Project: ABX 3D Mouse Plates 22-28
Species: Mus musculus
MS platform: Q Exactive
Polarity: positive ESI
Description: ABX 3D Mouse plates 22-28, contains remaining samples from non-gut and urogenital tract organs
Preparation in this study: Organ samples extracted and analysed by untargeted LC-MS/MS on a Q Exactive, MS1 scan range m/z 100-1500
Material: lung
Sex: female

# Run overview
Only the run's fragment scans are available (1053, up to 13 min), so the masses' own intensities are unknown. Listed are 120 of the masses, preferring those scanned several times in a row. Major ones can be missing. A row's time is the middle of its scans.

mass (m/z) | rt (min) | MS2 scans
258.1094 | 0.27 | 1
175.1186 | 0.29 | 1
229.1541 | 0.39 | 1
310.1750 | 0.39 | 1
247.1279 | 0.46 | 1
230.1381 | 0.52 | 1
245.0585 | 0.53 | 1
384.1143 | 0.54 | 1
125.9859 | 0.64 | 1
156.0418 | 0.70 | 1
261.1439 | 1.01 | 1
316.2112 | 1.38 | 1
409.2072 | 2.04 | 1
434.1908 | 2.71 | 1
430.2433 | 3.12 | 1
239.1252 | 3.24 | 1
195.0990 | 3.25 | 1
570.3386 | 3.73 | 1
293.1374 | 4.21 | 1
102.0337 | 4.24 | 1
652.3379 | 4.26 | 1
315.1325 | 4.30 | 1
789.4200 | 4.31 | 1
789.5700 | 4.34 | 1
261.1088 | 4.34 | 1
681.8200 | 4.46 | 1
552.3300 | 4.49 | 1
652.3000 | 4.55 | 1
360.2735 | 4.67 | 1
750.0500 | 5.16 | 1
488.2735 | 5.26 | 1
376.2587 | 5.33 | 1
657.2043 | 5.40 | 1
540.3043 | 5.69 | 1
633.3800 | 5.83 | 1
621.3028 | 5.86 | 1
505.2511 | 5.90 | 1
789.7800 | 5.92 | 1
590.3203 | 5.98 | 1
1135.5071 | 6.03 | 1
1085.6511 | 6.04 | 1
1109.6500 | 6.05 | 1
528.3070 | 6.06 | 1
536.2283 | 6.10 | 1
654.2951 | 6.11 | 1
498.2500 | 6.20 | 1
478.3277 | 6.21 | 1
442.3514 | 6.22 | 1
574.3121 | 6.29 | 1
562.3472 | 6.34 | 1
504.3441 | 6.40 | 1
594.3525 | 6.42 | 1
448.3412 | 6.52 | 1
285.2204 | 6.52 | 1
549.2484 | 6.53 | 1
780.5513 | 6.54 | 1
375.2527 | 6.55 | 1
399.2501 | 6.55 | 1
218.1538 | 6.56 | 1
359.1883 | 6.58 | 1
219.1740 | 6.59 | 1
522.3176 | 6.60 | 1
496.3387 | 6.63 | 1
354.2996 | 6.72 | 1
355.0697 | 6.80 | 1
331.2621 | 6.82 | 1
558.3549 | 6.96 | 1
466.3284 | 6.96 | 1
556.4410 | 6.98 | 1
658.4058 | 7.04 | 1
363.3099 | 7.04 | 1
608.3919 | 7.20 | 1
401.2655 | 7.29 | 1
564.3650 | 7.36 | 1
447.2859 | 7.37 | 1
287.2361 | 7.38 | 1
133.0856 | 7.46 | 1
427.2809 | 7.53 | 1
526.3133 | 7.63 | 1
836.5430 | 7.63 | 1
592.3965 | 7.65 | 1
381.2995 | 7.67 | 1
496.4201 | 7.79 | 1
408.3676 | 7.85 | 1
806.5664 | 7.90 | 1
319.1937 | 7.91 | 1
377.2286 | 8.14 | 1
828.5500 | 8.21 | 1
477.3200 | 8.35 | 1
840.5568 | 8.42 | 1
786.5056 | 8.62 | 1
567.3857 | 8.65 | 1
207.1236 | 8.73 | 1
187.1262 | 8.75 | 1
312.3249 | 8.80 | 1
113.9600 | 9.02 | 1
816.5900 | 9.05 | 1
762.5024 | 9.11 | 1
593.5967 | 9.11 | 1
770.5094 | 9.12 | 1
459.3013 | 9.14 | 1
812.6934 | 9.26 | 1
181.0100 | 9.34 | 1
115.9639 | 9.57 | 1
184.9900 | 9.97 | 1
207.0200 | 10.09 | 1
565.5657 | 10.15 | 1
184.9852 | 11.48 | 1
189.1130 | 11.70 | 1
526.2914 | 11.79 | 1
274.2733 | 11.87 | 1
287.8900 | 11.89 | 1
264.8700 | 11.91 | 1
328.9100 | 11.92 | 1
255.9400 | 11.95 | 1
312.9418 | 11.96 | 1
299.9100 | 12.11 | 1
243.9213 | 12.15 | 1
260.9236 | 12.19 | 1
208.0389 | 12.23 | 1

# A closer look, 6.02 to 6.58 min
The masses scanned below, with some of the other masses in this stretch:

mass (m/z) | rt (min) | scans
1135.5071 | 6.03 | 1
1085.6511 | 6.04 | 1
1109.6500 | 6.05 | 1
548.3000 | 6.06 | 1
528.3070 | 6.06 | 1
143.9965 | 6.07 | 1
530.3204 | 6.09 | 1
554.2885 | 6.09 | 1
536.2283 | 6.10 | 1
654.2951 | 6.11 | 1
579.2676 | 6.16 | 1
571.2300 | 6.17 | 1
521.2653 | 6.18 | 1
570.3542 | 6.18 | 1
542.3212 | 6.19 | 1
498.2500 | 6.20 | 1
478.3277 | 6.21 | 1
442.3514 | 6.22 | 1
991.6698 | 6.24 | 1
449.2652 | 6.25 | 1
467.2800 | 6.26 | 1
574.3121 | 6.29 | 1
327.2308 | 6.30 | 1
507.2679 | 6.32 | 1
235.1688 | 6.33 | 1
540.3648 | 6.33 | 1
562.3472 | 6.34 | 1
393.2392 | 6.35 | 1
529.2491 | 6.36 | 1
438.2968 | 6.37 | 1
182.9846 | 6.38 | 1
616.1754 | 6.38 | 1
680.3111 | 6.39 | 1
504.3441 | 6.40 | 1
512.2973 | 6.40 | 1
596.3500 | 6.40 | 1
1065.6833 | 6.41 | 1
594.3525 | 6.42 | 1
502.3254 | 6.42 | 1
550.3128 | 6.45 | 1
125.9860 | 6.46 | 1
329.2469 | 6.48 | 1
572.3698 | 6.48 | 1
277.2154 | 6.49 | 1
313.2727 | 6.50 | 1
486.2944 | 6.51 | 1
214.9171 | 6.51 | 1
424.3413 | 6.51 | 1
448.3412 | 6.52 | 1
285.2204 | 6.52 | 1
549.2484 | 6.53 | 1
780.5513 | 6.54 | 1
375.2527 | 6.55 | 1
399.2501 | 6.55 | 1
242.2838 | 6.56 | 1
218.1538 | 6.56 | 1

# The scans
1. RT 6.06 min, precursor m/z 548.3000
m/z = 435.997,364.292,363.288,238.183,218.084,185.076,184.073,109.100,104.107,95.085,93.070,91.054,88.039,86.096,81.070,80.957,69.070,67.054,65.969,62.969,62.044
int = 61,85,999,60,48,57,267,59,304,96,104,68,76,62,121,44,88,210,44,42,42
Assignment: Lipid LPS 20:3 (C26H46NO9P, [M+H]+); chains and positions are not fixed. Estimated probability 0.90.
Peak assignments: 67.054 C5H7+ | 69.070 C5H9+ | 81.070 C6H9+ | 86.096 C5H12N+ | 88.039 C3H6NO2+ | 91.054 C7H7+ | 93.070 C7H9+ | 95.085 C7H11+ | 104.107 C5H14NO+ | 109.100 C8H13+ | 184.073 C5H15NO4P+ | 363.288 C23H39O3+

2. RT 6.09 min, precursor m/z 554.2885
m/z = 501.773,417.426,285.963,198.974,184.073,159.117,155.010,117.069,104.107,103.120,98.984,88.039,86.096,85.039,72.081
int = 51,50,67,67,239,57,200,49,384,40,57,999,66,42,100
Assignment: Fragments with one fitting formula: 104.107 C5H14NO+, 88.039 C3H6NO2+, 86.096 C5H12N+, 72.081 C4H10N+. Commonly read as 104.107 (choline), though other structures fit. Formula: undetermined. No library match.

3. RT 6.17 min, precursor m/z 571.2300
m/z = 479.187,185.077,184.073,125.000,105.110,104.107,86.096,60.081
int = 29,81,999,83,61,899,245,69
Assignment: Fragments with one fitting formula: 104.107 C5H14NO+, 86.096 C5H12N+, 60.081 C3H10N+. Commonly read as 104.107 (choline), though other structures fit. Formula: undetermined. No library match.

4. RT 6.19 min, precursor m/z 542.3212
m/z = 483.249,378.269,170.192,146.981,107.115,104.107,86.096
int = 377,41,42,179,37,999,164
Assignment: Likely formula C26H50NO7P ([M+Na]+, ion C26H50NNaO7P+). Estimated probability 0.99. Class: Glycerophospholipids.
Peak assignments: 86.096 C5H12N+ | 104.107 C5H14NO+ | 146.981 C2H5NaO4P+ | 483.249 C23H41NaO7P+

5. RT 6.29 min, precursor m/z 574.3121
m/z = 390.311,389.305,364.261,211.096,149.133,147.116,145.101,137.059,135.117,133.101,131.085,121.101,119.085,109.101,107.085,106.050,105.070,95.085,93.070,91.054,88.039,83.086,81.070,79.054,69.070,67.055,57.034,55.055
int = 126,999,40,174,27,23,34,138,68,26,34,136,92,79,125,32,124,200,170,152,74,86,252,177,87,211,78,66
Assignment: Composition C28H49NO9P+; not identified further. Estimated probability 0.99.
Peak assignments: 55.055 C4H7+ | 57.034 C3H5O+ | 67.055 C5H7+ | 69.070 C5H9+ | 79.054 C6H7+ | 81.070 C6H9+ | 83.086 C6H11+ | 88.039 C3H6NO2+ | 91.054 C7H7+ | 93.070 C7H9+ | 95.085 C7H11+ | 105.070 C8H9+ | 107.085 C8H11+ | 109.101 C8H13+ | 119.085 C9H11+ | 121.101 C9H13+ | 135.117 C10H15+ | 137.059 C8H9O2+ | 211.096 C11H15O4+ | 364.261 C18H39NO4P+ | 389.305 C25H41O3+

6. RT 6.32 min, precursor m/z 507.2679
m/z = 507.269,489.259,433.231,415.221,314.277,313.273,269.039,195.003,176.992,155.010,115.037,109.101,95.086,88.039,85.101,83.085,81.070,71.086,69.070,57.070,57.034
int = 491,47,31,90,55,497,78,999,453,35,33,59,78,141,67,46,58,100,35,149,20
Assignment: Lipid LPG 16:0 (C22H45O9P, [M+Na]+); chains and positions are not fixed. Estimated probability 0.91.
Peak assignments: 57.070 C4H9+ | 71.086 C5H11+ | 81.070 C6H9+ | 83.085 C6H11+ | 85.101 C6H13+ | 95.086 C7H11+ | 109.101 C8H13+ | 176.992 C3H7NaO5P+ | 195.003 C3H9NaO6P+ | 313.273 C19H37O3+ | 415.221 C19H37NaO6P+ | 489.259 C22H43NaO8P+ | 507.269 precursor

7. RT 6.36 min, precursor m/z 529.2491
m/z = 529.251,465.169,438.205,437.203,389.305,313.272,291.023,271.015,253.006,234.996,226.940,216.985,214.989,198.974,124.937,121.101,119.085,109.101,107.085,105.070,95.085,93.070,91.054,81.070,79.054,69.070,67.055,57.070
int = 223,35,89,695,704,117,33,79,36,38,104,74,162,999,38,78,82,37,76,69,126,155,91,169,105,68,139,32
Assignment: Elutes with scan 6, and the two masses fit one molecule, C22H45O9P, as [M+Na]+ there and [M+2Na-H]+ here. Going by this scan only: Fragments with one fitting formula: 121.101 C9H13+, 119.085 C9H11+, 107.085 C8H11+, 105.070 C8H9+, 95.085 C7H11+, 93.070 C7H9+, 91.054 C7H7+, 81.070 C6H9+, 79.054 C6H7+, 69.070 C5H9+, 67.055 C5H7+. Formula: undetermined. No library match.

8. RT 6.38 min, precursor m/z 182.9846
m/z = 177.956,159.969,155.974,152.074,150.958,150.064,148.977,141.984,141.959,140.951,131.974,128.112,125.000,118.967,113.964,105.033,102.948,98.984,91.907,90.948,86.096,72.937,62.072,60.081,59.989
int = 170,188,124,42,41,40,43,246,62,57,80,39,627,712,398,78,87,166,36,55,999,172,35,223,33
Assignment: Likely inorganic or metal-containing ion. Estimated probability 0.80.

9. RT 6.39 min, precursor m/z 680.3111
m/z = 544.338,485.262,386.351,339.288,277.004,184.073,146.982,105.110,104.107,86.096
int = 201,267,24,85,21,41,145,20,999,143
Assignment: Fragments with one fitting formula: 104.107 C5H14NO+, 86.096 C5H12N+. Commonly read as 104.107 (choline), though other structures fit. Formula: undetermined. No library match.

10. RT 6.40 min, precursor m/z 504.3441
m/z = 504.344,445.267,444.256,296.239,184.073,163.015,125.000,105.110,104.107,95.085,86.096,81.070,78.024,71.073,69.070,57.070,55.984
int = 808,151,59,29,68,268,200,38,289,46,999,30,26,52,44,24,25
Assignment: Ion formula probably C26H51NO6P+. Estimated probability 0.84.
Peak assignments: 69.070 C5H9+ | 86.096 C5H12N+ | 95.085 C7H11+ | 104.107 C5H14NO+ | 125.000 C2H6O4P+ | 163.015 C5H8O4P+ | 184.073 C5H15NO4P+ | 504.344 precursor

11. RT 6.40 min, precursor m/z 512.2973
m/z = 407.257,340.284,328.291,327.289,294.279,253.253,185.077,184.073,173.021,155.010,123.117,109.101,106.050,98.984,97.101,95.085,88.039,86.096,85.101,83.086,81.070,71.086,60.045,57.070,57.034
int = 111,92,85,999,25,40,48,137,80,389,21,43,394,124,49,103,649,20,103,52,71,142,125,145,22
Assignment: A weak lead: LPS 17:0, C23H46NO9P, [M+H]+. Estimated probability 0.58.
Peak assignments: 57.070 C4H9+ | 60.045 C2H6NO+ | 71.086 C5H11+ | 81.070 C6H9+ | 83.086 C6H11+ | 85.101 C6H13+ | 88.039 C3H6NO2+ | 95.085 C7H11+ | 97.101 C7H13+ | 98.984 H4O4P+ | 106.050 C3H8NO3+ | 109.101 C8H13+ | 155.010 C3H8O5P+ | 173.021 C3H10O6P+ | 184.073 C5H15NO4P+ | 327.289 C20H39O3+ | 340.284 C20H38NO3+

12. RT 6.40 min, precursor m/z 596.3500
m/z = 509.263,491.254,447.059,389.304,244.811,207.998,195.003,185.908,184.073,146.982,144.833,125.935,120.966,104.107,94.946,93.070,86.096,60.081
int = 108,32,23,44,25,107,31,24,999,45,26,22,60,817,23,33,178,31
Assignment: Fragments with one fitting formula: 104.107 C5H14NO+, 86.096 C5H12N+. Commonly read as 104.107 (choline), though other structures fit. Formula: undetermined. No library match.

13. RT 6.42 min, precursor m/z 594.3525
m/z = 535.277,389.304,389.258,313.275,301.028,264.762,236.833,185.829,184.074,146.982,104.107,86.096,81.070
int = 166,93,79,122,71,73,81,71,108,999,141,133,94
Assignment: Probably LPC 22:4, C30H54NO7P, as [M+Na]+. Estimated probability 0.89.
Peak assignments: 81.070 C6H9+ | 86.096 C5H12N+ | 104.107 C5H14NO+ | 146.982 C2H5NaO4P+ | 389.304 C25H41O3+ | 535.277 C27H45NaO7P+

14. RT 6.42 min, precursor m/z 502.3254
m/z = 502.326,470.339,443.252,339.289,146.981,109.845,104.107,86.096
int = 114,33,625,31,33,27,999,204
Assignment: Likely formula C24H50NO6P ([M+Na]+, ion C24H50NNaO6P+). Estimated probability 1.00.
Peak assignments: 86.096 C5H12N+ | 104.107 C5H14NO+ | 443.252 C21H41NaO6P+ | 502.326 precursor

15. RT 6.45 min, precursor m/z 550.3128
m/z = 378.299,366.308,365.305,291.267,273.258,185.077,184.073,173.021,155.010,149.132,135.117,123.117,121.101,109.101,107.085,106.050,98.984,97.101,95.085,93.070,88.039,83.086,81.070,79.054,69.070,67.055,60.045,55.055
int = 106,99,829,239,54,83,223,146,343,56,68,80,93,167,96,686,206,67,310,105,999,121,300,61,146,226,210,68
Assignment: A weak lead: LPS 20:2, C26H48NO9P, [M+H]+. Estimated probability 0.65.
Peak assignments: 55.055 C4H7+ | 60.045 C2H6NO+ | 67.055 C5H7+ | 69.070 C5H9+ | 79.054 C6H7+ | 81.070 C6H9+ | 83.086 C6H11+ | 88.039 C3H6NO2+ | 93.070 C7H9+ | 95.085 C7H11+ | 97.101 C7H13+ | 98.984 H4O4P+ | 106.050 C3H8NO3+ | 107.085 C8H11+ | 109.101 C8H13+ | 121.101 C9H13+ | 123.117 C9H15+ | 135.117 C10H15+ | 149.132 C11H17+ | 155.010 C3H8O5P+ | 173.021 C3H10O6P+ | 184.073 C5H15NO4P+ | 273.258 C20H33+ | 291.267 C20H35O+ | 365.305 C23H41O3+ | 378.299 C23H40NO3+

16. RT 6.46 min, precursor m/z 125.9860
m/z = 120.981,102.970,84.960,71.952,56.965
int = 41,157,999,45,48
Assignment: Reads as calcium adduct ion (CaC3H4NO2+). Estimated probability 0.65.

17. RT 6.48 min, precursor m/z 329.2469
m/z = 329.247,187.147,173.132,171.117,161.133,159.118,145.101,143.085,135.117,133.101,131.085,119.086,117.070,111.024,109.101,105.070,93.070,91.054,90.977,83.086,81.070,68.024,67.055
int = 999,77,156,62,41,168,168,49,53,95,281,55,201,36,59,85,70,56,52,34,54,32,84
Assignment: Probably FA 22:5;O, C22H34O3, as [M+H-H2O]+. Estimated probability 0.80.
Peak assignments: 67.055 C5H7+ | 81.070 C6H9+ | 83.086 C6H11+ | 91.054 C7H7+ | 93.070 C7H9+ | 105.070 C8H9+ | 109.101 C8H13+ | 117.070 C9H9+ | 119.086 C9H11+ | 131.085 C10H11+ | 133.101 C10H13+ | 135.117 C10H15+ | 143.085 C11H11+ | 145.101 C11H13+ | 161.133 C12H17+ | 171.117 C13H15+ | 173.132 C13H17+ | 187.147 C14H19+ | 329.247 precursor

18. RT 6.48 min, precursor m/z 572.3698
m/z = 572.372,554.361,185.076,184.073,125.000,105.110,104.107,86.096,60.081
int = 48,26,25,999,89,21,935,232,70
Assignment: Appears at about the same time as scan 13, and together they fit one molecule, C30H54NO7P, as [M+Na]+ there and [M+H]+ here. Fragments are those of a lysophosphatidylcholine. Mass fits LPC 22:4, C30H54NO7P, as [M+H]+.
Peak assignments: 60.081 C3H10N+ | 86.096 C5H12N+ | 104.107 C5H14NO+ | 125.000 C2H6O4P+ | 184.073 C5H15NO4P+ | 572.372 precursor

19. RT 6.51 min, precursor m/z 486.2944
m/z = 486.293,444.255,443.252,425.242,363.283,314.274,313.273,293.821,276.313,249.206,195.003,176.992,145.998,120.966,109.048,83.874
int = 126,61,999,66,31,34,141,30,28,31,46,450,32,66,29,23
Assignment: Probably LPE O-18:2, C23H46NO6P, as [M+Na]+. Estimated probability 0.89.
Peak assignments: 176.992 C3H7NaO5P+ | 195.003 C3H9NaO6P+ | 313.273 C19H37O3+ | 425.242 C21H39NaO5P+ | 443.252 C21H41NaO6P+ | 486.293 precursor

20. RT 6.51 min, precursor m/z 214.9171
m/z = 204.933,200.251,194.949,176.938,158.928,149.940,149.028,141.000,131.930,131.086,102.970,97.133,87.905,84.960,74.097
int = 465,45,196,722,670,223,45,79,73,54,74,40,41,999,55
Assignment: Likely inorganic or metal-containing ion. Estimated probability 0.80.

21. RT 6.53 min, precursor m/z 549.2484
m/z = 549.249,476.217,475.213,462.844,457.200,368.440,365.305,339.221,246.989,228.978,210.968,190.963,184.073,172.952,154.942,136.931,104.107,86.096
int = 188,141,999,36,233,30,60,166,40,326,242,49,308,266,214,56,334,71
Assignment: Fragments with one fitting formula: 104.107 C5H14NO+, 86.096 C5H12N+. Commonly read as 104.107 (choline), though other structures fit. Formula: undetermined. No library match.

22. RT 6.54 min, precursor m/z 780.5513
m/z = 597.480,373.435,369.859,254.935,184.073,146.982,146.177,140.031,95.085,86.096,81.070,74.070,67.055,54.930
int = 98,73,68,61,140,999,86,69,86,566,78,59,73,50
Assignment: Ion formula probably C42H80NNaO8P+. Estimated probability 0.88.
Peak assignments: 67.055 C5H7+ | 81.070 C6H9+ | 86.096 C5H12N+ | 95.085 C7H11+ | 140.031 C4H7NNaO3+ | 146.982 C2H5NaO4P+

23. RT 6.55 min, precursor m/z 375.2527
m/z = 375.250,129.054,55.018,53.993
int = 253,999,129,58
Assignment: Ion formula probably C23H35O4+. Estimated probability 0.81.
Possible structures for C23H34O4 [M+H]+ (probability): CC=CC1CCC(C23CCCCC2C3)C1CC(=O)CCC(C)C(=O)C(=O)O 0.11 | CC=CC1CCC(C23CCCCC2C3)C1CC(=O)CCCC(=O)C(=O)OC 0.03 | not listed 0.86
Peak assignments: 55.018 C3H3O+ | 129.054 C6H9O3+ | 375.250 precursor

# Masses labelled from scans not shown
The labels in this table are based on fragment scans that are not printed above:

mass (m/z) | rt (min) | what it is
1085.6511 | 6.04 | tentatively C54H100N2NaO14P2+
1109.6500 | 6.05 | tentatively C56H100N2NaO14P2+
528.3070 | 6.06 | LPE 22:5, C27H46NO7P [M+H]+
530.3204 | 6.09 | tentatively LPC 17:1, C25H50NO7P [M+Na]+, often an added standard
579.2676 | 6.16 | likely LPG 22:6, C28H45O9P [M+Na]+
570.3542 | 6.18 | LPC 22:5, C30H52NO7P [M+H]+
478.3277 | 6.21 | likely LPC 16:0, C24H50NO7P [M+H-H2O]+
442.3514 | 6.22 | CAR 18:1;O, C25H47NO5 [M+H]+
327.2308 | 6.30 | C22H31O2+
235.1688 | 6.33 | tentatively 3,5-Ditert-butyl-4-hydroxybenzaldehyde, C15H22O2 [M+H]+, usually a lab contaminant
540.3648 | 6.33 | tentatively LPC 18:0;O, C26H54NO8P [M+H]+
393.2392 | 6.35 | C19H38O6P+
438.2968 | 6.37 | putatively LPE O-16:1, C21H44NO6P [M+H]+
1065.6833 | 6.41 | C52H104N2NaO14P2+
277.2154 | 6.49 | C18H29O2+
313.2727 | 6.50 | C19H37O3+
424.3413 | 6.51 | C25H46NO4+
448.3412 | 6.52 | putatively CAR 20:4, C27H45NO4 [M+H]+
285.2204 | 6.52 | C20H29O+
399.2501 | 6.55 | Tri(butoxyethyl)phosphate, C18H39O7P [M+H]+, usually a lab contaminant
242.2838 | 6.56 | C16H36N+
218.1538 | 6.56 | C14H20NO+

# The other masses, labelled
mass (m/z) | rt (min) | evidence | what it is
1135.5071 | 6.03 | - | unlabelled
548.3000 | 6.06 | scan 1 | LPS 20:3, C26H46NO9P [M+H]+
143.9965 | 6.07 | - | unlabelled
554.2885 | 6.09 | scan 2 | unlabelled
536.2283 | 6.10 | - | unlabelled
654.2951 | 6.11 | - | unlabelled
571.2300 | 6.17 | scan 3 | unlabelled
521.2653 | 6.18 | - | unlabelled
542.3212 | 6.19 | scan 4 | probably C26H50NO7P [M+Na]+
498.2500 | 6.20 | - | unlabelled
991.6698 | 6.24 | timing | probably [2M+H]+ of the molecule that gives 478.3277 (likely LPC 16:0)
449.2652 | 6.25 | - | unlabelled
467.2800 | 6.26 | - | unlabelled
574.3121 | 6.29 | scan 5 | C28H49NO9P+
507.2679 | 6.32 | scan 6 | LPG 16:0, C22H45O9P [M+Na]+
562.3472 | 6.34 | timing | probably [M+Na]+ of the molecule that gives 540.3648 (tentatively LPC 18:0;O)
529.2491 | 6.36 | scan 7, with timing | probably [M+2Na-H]+ of the molecule that gives 507.2679 (LPG 16:0)
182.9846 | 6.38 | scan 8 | probably an inorganic or metal-containing ion
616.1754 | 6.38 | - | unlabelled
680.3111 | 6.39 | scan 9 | unlabelled
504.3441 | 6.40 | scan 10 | tentatively C26H51NO6P+
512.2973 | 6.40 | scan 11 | tentatively LPS 17:0, C23H46NO9P [M+H]+
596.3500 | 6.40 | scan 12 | unlabelled
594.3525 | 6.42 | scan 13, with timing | probably [M+Na]+ of the molecule that gives 572.3698 (LPC 22:4)
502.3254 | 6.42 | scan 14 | probably C24H50NO6P [M+Na]+
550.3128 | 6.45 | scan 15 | tentatively LPS 20:2, C26H48NO9P [M+H]+
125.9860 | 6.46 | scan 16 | probably a calcium adduct ion
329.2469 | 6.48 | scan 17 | likely FA 22:5;O, C22H34O3 [M+H-H2O]+
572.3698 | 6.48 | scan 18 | LPC 22:4, C30H54NO7P [M+H]+
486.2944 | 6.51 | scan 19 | likely LPE O-18:2, C23H46NO6P [M+Na]+
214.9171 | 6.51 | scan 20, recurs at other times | probably an inorganic or metal-containing ion (perhaps background, or a peak's tail)
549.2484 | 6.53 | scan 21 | unlabelled
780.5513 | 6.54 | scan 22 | tentatively C42H80NNaO8P+
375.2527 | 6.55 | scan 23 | tentatively C23H35O4+

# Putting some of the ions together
- At 6.21 min, 2 masses probably come from one molecule, likely LPC 16:0 (C24H50NO7P): 478.3277 [M+H-H2O]+ and 991.6698 [2M+H]+.
- At 6.32 min, 2 masses probably come from one molecule, LPG 16:0 (C22H45O9P): 507.2679 [M+Na]+ and 529.2491 [M+2Na-H]+.
- At 6.33 min, 2 masses probably come from one molecule, tentatively LPC 18:0;O (C26H54NO8P): 540.3648 [M+H]+ and 562.3472 [M+Na]+.
- At 6.48 min, 2 masses probably come from one molecule, LPC 22:4 (C30H54NO7P): 572.3698 [M+H]+ and 594.3525 [M+Na]+.